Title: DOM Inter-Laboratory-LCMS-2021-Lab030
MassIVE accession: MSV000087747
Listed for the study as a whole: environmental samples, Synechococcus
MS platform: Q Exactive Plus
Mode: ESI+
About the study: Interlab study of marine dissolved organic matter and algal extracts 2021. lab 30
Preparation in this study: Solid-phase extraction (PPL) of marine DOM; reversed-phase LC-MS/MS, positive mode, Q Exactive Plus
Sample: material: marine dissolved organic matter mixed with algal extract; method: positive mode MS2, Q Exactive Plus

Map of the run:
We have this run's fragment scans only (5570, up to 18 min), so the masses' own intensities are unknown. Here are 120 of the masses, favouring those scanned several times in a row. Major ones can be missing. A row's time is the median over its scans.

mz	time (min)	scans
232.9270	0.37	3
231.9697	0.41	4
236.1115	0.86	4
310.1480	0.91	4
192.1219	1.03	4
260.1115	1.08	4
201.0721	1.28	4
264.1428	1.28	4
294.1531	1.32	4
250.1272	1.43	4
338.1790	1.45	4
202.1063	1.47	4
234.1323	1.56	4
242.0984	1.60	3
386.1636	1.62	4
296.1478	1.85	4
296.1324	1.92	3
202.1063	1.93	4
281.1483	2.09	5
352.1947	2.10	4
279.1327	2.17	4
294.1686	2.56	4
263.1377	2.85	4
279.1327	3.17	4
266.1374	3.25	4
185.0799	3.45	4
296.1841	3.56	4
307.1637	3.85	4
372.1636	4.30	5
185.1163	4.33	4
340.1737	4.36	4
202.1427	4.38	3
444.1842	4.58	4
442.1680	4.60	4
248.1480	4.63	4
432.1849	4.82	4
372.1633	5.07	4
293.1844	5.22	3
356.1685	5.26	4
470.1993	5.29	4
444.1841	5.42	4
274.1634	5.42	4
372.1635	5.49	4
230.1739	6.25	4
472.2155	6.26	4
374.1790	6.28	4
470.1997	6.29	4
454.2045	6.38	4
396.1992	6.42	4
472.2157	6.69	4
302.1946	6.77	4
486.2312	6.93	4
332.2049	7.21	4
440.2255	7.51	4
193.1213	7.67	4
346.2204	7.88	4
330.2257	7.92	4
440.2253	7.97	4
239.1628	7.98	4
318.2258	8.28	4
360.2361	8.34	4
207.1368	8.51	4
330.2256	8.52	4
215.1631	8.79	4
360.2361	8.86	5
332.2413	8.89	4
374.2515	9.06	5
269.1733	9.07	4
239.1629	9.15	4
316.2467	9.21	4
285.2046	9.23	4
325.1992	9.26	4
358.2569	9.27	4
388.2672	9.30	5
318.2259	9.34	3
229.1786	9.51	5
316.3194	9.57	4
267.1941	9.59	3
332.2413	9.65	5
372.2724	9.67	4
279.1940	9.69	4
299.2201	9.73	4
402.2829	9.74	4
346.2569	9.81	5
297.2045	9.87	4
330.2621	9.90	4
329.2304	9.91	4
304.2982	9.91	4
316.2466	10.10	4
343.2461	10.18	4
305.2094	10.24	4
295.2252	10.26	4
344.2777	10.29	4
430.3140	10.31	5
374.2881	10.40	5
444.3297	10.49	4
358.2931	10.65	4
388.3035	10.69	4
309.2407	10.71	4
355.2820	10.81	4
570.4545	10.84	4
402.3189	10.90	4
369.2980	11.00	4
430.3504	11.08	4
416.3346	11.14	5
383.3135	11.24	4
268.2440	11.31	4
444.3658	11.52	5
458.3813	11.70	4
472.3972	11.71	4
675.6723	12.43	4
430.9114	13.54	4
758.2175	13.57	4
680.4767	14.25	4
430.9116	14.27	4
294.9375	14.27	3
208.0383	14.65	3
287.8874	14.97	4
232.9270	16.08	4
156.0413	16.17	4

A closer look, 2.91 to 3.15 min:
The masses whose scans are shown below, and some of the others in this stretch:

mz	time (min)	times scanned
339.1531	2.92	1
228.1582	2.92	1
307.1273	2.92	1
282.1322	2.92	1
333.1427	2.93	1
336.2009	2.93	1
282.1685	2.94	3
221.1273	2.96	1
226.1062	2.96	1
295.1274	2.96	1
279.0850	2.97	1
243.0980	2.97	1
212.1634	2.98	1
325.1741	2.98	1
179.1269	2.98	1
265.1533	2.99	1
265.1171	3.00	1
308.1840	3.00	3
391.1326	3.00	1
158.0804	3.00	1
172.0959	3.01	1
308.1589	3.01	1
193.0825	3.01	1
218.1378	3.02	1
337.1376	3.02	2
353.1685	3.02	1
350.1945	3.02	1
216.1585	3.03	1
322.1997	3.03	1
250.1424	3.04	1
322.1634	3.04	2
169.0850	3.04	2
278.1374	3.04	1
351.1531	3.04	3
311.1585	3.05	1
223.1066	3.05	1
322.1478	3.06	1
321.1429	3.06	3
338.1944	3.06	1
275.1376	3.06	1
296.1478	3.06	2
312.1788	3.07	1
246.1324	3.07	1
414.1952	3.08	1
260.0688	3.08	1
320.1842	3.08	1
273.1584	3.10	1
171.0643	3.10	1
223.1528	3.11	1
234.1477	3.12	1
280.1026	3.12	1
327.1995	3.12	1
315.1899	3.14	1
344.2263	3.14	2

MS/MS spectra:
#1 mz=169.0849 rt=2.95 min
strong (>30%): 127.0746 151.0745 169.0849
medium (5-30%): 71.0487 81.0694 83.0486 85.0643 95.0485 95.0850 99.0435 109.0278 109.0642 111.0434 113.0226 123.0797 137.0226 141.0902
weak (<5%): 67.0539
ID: C9H13O3+; most likely C9H12O3 as [M+H]+. No structure assigned. (p = 0.90).
Assigned peaks: 169.0849: C9H13O3+ precursor; 151.0745: C9H11O2+; 141.0902: C8H13O2+; 127.0746: C7H11O2+; 123.0797: C8H11O+; 113.0226: C5H5O3+; 111.0434: C6H7O2+; 109.0642: C7H9O+; 109.0278: C6H5O2+; 99.0435: C5H7O2+; 95.0850: C7H11+; 95.0485: C6H7O+; 85.0643: C5H9O+; 83.0486: C5H7O+; 81.0694: C6H9+; 71.0487: C4H7O+; 67.0539: C5H7+
Candidates for C9H12O3 [M+H]+, with the chance of each: 6% 3-methyl-4,7-dioxooct-2-enal, CC(=O)CCC(=O)C(C)=CC=O; 5% 3-acetyl-4-methylhex-3-ene-2,5-dione, CC(=O)C(C)=C(C(C)=O)C(C)=O; 4% 4-acetylhept-3-ene-2,6-dione, CC(=O)C=C(CC(C)=O)C(C)=O; 4% CC(=O)C1=C(C)OC2OCCC12; 81% not listed

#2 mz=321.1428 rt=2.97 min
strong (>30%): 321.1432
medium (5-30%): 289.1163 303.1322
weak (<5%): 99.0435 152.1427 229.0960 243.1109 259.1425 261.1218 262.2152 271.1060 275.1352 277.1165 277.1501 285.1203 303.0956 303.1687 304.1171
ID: Ion formula C16H21N2O5+; adduct and structure open. (p = 1.00).
Assigned peaks: 321.1432: C16H21N2O5+ precursor; 304.1171: C16H18NO5+; 303.1322: C16H19N2O4+; 289.1163: C15H17N2O4+; 277.1165: C14H17N2O4+; 271.1060: C15H15N2O3+; 261.1218: C14H17N2O3+; 259.1425: C15H19N2O2+; 243.1109: C14H15N2O2+; 229.0960: C13H13N2O2+; 152.1427: C10H18N+; 99.0435: C5H7O2+

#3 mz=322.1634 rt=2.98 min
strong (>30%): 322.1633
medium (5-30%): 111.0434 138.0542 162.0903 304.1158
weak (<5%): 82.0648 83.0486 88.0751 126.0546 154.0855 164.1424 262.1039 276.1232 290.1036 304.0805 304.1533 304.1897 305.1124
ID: Ion formula probably C17H24NO5+. (p = 0.72).
Assigned peaks: 322.1633: C17H24NO5+ precursor; 304.1533: C17H22NO4+; 164.1424: C11H18N+; 162.0903: C10H12NO+; 154.0855: C8H12NO2+; 138.0542: C7H8NO2+; 126.0546: C6H8NO2+; 111.0434: C6H7O2+; 88.0751: C4H10NO+; 83.0486: C5H7O+; 82.0648: C5H8N+

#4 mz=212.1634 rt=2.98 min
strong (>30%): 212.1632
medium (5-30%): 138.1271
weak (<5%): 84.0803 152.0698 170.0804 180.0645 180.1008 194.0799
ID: Ion formula C12H22NO2+; adduct and structure open. (p = 1.00).
Assigned peaks: 212.1632: C12H22NO2+ precursor; 138.1271: C9H16N+; 84.0803: C5H10N+

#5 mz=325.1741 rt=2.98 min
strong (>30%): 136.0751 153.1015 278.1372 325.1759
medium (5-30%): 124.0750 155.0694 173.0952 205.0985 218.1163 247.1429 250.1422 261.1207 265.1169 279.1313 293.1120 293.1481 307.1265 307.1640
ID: Ion formula C16H25N2O5+; adduct and structure open. (p = 0.98).
Assigned peaks: 325.1759: C16H25N2O5+ precursor; 307.1640: C16H23N2O4+; 293.1481: C15H21N2O4+; 278.1372: C15H20NO4+; 265.1169: C13H17N2O4+; 250.1422: C14H20NO3+; 247.1429: C14H19N2O2+; 218.1163: C13H16NO2+; 173.0952: C12H13O+; 155.0694: C8H11O3+; 153.1015: C8H13N2O+; 136.0751: C8H10NO+; 124.0750: C7H10NO+

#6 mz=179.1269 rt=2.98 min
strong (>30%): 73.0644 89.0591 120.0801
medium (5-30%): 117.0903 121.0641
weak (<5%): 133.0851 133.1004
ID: By mass alone: 120.0801 C8H10N+, 117.0903 C6H13O2+, 89.0591 C4H9O2+, 73.0644 C4H9O+. Often a marker: 120.0801 (phenylalanine immonium), 89.0591 (polyethylene glycol unit); isomers are possible. No formula scored well. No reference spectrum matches.

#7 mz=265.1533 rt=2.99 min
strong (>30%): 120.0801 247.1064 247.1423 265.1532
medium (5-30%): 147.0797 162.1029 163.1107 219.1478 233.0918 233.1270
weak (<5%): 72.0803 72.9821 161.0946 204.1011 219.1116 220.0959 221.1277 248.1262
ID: Ion formula C14H21N2O3+; adduct and structure open. (p = 1.00). Likely class: Carboxylic acids and derivatives.
Assigned peaks: 265.1532: C14H21N2O3+ precursor; 248.1262: C14H18NO3+; 247.1423: C14H19N2O2+; 233.1270: C13H17N2O2+; 221.1277: C12H17N2O2+; 220.0959: C12H14NO3+; 219.1478: C13H19N2O+; 219.1116: C12H15N2O2+; 204.1011: C12H14NO2+; 163.1107: C11H15O+; 162.1029: C11H14O+•; 161.0946: C11H13O+; 147.0797: C10H11O+; 120.0801: C8H10N+; 72.0803: C4H10N+

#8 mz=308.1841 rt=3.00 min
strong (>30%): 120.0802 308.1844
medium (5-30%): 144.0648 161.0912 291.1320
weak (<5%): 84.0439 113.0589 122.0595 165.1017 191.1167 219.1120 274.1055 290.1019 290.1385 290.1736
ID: Ion formula probably C17H26NO4+. (p = 0.75).
Assigned peaks: 308.1844: C17H26NO4+ precursor; 290.1736: C17H24NO3+; 144.0648: C6H10NO3+; 122.0595: C7H8NO+; 120.0802: C8H10N+; 113.0589: C6H9O2+; 84.0439: C4H6NO+

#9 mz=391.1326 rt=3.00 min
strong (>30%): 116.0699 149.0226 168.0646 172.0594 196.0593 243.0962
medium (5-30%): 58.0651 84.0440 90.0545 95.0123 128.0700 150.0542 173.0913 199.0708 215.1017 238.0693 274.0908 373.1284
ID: Precursor loses C6H8O6 to 215.1017. Formula candidates: C15H23N2O10+, score 0.81. Top candidate: [M+H]+ of C15H22N2O10. Under C15H23N2O10+: peaks explained: 274.0908 C11H16NO7+, 243.0962 C10H15N2O5+, 238.0693 C11H12NO5+, 215.1017 C9H15N2O4+, 199.0708 C8H11N2O4+, 196.0593 C9H10NO4+, 173.0913 C7H13N2O3+, 172.0594 C7H10NO4+, 168.0646 C8H10NO3+, 150.0542 C8H8NO2+, 149.0226 C8H5O3+, 128.0700 C6H10NO2+, 116.0699 C5H10NO2+, 95.0123 C5H3O2+, 90.0545 C3H8NO2+, 84.0440 C4H6NO+, 58.0651 C3H8N+. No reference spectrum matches.

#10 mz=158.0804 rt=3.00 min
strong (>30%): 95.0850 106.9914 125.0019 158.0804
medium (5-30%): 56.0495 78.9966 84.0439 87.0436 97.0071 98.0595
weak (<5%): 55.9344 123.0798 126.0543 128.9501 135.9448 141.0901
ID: Ion formula C7H12NO3+; adduct and structure open. Possibly formed in the source.

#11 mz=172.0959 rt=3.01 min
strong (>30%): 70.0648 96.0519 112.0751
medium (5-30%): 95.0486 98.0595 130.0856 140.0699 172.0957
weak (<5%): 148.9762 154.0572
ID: C8H14NO3+; most likely C8H13NO3 as [M+H]+. No structure assigned. (p = 0.73).
Assigned peaks: 172.0957: C8H14NO3+ precursor; 140.0699: C7H10NO2+; 130.0856: C6H12NO2+; 112.0751: C6H10NO+; 98.0595: C5H8NO+; 95.0486: C6H7O+; 70.0648: C4H8N+

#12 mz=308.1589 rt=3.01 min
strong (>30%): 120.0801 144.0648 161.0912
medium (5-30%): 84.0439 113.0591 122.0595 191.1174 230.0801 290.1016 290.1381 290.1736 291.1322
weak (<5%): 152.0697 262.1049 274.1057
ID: C15H22N3O4+; most likely C15H21N3O4 as [M+H]+. No structure assigned. (p = 0.98). Likely class: Carboxylic acids and derivatives.
Assigned peaks: 291.1322: C15H19N2O4+; 230.0801: C13H12NO3+; 191.1174: C11H15N2O+; 161.0912: C6H13N2O3+; 152.0697: C8H10NO2+; 144.0648: C6H10NO3+; 122.0595: C7H8NO+; 120.0801: C8H10N+; 113.0591: C6H9O2+; 84.0439: C4H6NO+

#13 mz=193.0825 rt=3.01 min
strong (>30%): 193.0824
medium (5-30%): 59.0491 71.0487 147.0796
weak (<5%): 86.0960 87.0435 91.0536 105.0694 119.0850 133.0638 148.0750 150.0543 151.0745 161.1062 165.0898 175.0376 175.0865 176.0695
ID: By mass alone: 151.0745 C9H11O2+, 87.0435 C4H7O2+, 71.0487 C4H7O+, 59.0491 C3H7O+. No formula scored well. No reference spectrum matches.

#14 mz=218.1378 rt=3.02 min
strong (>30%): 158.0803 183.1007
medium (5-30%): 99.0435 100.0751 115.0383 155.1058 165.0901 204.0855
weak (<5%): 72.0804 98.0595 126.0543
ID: Ion formula C10H20NO4+; adduct and structure open. (p = 1.00).
Assigned peaks: 183.1007: C10H15O3+; 165.0901: C10H13O2+; 158.0803: C7H12NO3+; 155.1058: C9H15O2+; 115.0383: C5H7O3+; 99.0435: C5H7O2+

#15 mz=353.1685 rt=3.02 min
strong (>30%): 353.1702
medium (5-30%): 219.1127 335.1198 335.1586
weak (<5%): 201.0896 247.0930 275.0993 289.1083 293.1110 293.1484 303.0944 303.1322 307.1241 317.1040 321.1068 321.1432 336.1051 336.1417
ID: Precursor loses NH3 to 336.1417, H2O to 335.1586, CH4O to 321.1432, C2H4O2 to 293.1484. No formula scored well. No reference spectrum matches.

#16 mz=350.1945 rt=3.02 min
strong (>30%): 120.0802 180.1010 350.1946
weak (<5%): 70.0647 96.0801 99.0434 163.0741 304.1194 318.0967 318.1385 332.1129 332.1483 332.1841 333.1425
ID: C19H28NO5+; most likely C19H27NO5 as [M+H]+. No structure assigned. (p = 0.78). Likely class: Carboxylic acids and derivatives.
Assigned peaks: 350.1946: C19H28NO5+ precursor; 332.1841: C19H26NO4+; 180.1010: C10H14NO2+; 163.0741: C10H11O2+; 120.0802: C8H10N+; 99.0434: C5H7O2+; 96.0801: C6H10N+; 70.0647: C4H8N+
Candidates for C19H27NO5 [M+H]+, with the chance of each: 7% O=C(O)CCCCCCCCC(=O)NC(Cc1ccccc1)C(=O)O (in silico); 5% COC(=O)C(Cc1ccccc1)NC(=O)CCCCCCCC(=O)O (in silico); 88% not listed

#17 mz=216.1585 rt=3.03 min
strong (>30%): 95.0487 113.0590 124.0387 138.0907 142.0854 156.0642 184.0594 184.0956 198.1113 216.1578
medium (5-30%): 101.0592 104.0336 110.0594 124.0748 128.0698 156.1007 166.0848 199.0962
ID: Ion formula probably C11H22NO3+. (p = 0.64).
Assigned peaks: 216.1578: C11H22NO3+ precursor; 156.1007: C8H14NO2+; 142.0854: C7H12NO2+; 138.0907: C8H12NO+; 128.0698: C6H10NO2+; 113.0590: C6H9O2+; 110.0594: C6H8NO+; 104.0336: C3H6NO3+; 101.0592: C5H9O2+; 95.0487: C6H7O+

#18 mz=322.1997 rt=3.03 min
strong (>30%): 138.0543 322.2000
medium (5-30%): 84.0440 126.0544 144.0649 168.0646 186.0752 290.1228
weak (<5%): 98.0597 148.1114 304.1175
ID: Ion formula C18H28NO4+; adduct and structure open. (p = 0.99).
Assigned peaks: 322.2000: C18H28NO4+ precursor; 186.0752: C8H12NO4+; 168.0646: C8H10NO3+; 148.1114: C10H14N+; 144.0649: C6H10NO3+; 138.0543: C7H8NO2+; 126.0544: C6H8NO2+; 98.0597: C5H8NO+; 84.0440: C4H6NO+

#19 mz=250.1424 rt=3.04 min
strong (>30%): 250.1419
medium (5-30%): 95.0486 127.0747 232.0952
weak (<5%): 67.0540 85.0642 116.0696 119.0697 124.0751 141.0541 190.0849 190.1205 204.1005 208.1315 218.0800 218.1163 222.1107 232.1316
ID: Ion formula C14H20NO3+; adduct and structure open. (p = 0.99).
Assigned peaks: 250.1419: C14H20NO3+ precursor; 232.1316: C14H18NO2+; 222.1107: C12H16NO3+; 218.1163: C13H16NO2+; 208.1315: C12H18NO2+; 204.1005: C12H14NO2+; 190.0849: C11H12NO2+; 141.0541: C7H9O3+; 127.0747: C7H11O2+; 124.0751: C7H10NO+; 119.0697: C5H11O3+; 116.0696: C5H10NO2+; 95.0486: C6H7O+; 85.0642: C5H9O+; 67.0540: C5H7+

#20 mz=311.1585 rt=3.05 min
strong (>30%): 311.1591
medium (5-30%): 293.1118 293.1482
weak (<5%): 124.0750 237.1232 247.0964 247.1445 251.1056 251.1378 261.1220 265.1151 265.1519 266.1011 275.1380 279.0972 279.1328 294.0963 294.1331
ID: Ion formula probably C15H23N2O5+. (p = 0.89).
Assigned peaks: 311.1591: C15H23N2O5+ precursor; 293.1482: C15H21N2O4+; 279.1328: C14H19N2O4+; 275.1380: C15H19N2O3+; 266.1011: C13H16NO5+; 261.1220: C14H17N2O3+; 251.1378: C13H19N2O3+; 124.0750: C7H10NO+

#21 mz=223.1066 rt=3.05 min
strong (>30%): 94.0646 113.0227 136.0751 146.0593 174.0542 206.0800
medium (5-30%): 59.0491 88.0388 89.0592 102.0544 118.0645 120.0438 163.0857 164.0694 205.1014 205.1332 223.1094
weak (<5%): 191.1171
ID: Ion formula C11H15N2O3+; adduct and structure open. (p = 1.00). Likely class: Organooxygen compounds.
Assigned peaks: 206.0800: C11H12NO3+; 174.0542: C10H8NO2+; 164.0694: C9H10NO2+; 163.0857: C9H11N2O+; 146.0593: C9H8NO+; 136.0751: C8H10NO+; 120.0438: C7H6NO+; 118.0645: C8H8N+; 113.0227: C5H5O3+; 102.0544: C4H8NO2+; 94.0646: C6H8N+; 88.0388: C3H6NO2+; 59.0491: C3H7O+

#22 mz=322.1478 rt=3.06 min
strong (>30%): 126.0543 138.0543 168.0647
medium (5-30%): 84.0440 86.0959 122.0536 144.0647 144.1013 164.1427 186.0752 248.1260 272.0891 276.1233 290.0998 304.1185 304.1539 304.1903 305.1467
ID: C13H24NO8+; most likely C13H23NO8 as [M+H]+. No structure assigned. (p = 0.90).
Assigned peaks: 186.0752: C8H12NO4+; 168.0647: C8H10NO3+; 164.1427: C11H18N+; 144.1013: C7H14NO2+; 144.0647: C6H10NO3+; 138.0543: C7H8NO2+; 126.0543: C6H8NO2+; 86.0959: C5H12N+; 84.0440: C4H6NO+

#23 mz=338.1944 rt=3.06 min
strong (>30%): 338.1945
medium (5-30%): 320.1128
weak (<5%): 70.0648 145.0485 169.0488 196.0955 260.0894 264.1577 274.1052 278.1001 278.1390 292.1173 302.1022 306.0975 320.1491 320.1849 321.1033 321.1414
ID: Ion formula probably C18H28NO5+. This ion alone may not settle the call.

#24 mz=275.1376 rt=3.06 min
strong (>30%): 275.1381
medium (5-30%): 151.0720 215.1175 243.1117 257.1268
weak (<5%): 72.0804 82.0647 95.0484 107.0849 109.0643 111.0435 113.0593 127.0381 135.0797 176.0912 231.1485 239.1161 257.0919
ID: Ion formula probably C15H19N2O3+. (p = 0.83).
Assigned peaks: 275.1381: C15H19N2O3+ precursor; 257.1268: C15H17N2O2+; 243.1117: C14H15N2O2+; 239.1161: C15H15N2O+; 231.1485: C14H19N2O+; 215.1175: C13H15N2O+; 135.0797: C9H11O+; 127.0381: C6H7O3+; 113.0593: C6H9O2+; 111.0435: C6H7O2+; 109.0643: C7H9O+; 107.0849: C8H11+; 95.0484: C6H7O+; 82.0647: C5H8N+; 72.0804: C4H10N+

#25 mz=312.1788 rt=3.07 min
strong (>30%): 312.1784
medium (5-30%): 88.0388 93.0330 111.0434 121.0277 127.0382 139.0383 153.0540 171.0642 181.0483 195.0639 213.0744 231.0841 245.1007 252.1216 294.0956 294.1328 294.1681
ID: Ion formula C16H26NO5+; adduct and structure open. (p = 0.98).
Assigned peaks: 312.1784: C16H26NO5+ precursor; 294.1681: C16H24NO4+; 252.1216: C13H18NO4+; 213.0744: C10H13O5+; 195.0639: C10H11O4+; 181.0483: C9H9O4+; 171.0642: C8H11O4+; 153.0540: C8H9O3+; 139.0383: C7H7O3+; 127.0382: C6H7O3+; 121.0277: C7H5O2+; 111.0434: C6H7O2+; 93.0330: C6H5O+; 88.0388: C3H6NO2+

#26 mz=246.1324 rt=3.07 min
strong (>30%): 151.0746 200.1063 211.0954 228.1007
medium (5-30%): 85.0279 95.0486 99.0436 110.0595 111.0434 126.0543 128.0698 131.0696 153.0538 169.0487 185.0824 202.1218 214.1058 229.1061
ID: Ion formula C11H20NO5+; adduct and structure open. (p = 0.99).
Assigned peaks: 214.1058: C10H16NO4+; 211.0954: C11H15O4+; 169.0487: C8H9O4+; 153.0538: C8H9O3+; 151.0746: C9H11O2+; 131.0696: C6H11O3+; 111.0434: C6H7O2+; 99.0436: C5H7O2+; 95.0486: C6H7O+; 85.0279: C4H5O2+

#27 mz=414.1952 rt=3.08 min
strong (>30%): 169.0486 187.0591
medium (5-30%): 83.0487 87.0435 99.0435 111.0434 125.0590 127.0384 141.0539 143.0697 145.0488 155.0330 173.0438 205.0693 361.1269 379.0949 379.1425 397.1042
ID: C16H32NO11+; most likely C16H28O11 as [M+NH4]+. No structure assigned. (p = 0.95). Likely class: Organooxygen compounds.
Assigned peaks: 205.0693: C8H13O6+; 187.0591: C8H11O5+; 173.0438: C7H9O5+; 169.0486: C8H9O4+; 155.0330: C7H7O4+; 145.0488: C6H9O4+; 143.0697: C7H11O3+; 141.0539: C7H9O3+; 127.0384: C6H7O3+; 125.0590: C7H9O2+; 111.0434: C6H7O2+; 99.0435: C5H7O2+; 87.0435: C4H7O2+; 83.0487: C5H7O+

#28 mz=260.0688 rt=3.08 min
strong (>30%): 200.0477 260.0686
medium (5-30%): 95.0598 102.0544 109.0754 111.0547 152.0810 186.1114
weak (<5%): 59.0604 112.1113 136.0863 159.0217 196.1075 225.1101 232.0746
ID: C9H14N3O4S+; most likely C9H13N3O4S as [M+H]+. No structure assigned. (p = 0.93). Likely class: Carboxylic acids and derivatives.
Assigned peaks: 260.0686: C9H14N3O4S+ precursor; 232.0746: C8H14N3O3S+; 200.0477: C7H10N3O2S+; 196.1075: C9H14N3O2+; 159.0217: C5H7N2O2S+; 152.0810: C7H10N3O+; 136.0863: C7H10N3+; 112.1113: C7H14N+; 111.0547: C5H7N2O+; 109.0754: C6H9N2+; 102.0544: C4H8NO2+; 95.0598: C5H7N2+; 59.0604: C2H7N2+

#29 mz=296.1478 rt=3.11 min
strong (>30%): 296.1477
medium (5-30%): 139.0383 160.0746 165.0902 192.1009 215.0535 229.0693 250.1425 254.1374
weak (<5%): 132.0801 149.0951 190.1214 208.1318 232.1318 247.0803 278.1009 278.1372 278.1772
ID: C15H22NO5+; most likely C15H21NO5 as [M+H]+. No structure assigned. (p = 0.85).
Assigned peaks: 296.1477: C15H22NO5+ precursor; 278.1372: C15H20NO4+; 254.1374: C13H20NO4+; 250.1425: C14H20NO3+; 232.1318: C14H18NO2+; 208.1318: C12H18NO2+; 192.1009: C11H14NO2+; 190.1214: C12H16NO+; 165.0902: C10H13O2+; 160.0746: C10H10NO+; 149.0951: C10H13O+; 139.0383: C7H7O3+; 132.0801: C9H10N+

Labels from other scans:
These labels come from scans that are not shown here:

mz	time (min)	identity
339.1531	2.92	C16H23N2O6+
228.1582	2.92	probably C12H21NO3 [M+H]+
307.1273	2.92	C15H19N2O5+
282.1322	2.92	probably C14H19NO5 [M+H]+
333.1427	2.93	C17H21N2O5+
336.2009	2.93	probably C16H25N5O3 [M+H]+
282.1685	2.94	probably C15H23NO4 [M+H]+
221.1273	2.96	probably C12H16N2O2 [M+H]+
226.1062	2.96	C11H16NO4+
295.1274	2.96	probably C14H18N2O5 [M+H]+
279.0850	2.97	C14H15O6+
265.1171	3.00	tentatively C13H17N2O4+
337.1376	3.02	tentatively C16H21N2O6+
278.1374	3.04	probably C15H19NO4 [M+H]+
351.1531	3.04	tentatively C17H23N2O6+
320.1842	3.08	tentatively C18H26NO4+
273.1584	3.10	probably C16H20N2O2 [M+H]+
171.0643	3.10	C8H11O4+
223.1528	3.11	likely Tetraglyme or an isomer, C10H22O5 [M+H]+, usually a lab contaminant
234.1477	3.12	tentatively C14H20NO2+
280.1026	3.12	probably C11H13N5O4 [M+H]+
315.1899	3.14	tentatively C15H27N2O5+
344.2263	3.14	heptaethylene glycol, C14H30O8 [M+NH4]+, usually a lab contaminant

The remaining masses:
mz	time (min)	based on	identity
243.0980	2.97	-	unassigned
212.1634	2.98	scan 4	C12H22NO2+
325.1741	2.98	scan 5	C16H25N2O5+
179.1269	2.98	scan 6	unassigned
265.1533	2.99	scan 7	C14H21N2O3+
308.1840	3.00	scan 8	tentatively C17H26NO4+
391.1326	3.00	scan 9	unassigned
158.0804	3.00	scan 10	probably C7H12NO3+
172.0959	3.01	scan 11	probably C8H13NO3 [M+H]+
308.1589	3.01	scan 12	probably C15H21N3O4 [M+H]+
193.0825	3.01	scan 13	unassigned
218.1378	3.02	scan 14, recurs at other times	C10H20NO4+ (perhaps background, or a peak's tail)
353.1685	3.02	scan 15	unassigned
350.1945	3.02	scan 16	probably C19H27NO5 [M+H]+
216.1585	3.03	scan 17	tentatively C11H22NO3+
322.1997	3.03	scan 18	C18H28NO4+
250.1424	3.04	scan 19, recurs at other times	C14H20NO3+ (perhaps background, or a peak's tail)
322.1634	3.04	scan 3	tentatively C17H24NO5+
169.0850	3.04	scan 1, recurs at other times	probably C9H12O3 [M+H]+ (perhaps background, or a peak's tail)
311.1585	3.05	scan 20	tentatively C15H23N2O5+
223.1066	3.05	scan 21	C11H15N2O3+
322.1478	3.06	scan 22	probably C13H23NO8 [M+H]+
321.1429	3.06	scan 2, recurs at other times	C16H21N2O5+ (perhaps background, or a peak's tail)
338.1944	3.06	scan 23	tentatively C18H28NO5+
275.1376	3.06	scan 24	tentatively C15H19N2O3+
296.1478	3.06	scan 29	probably C15H21NO5 [M+H]+
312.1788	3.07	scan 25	C16H26NO5+
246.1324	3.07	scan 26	C11H20NO5+
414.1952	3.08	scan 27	probably C16H28O11 [M+NH4]+
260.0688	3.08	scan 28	probably C9H13N3O4S [M+H]+
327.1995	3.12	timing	probably [M+H]+ of the molecule that gives 344.2263 (heptaethylene glycol), usually a lab contaminant

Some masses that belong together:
- At 3.14 min, 2 masses probably come from one molecule, heptaethylene glycol (C14H30O8), usually a lab contaminant: 344.2263 [M+NH4]+ and 327.1995 [M+H]+.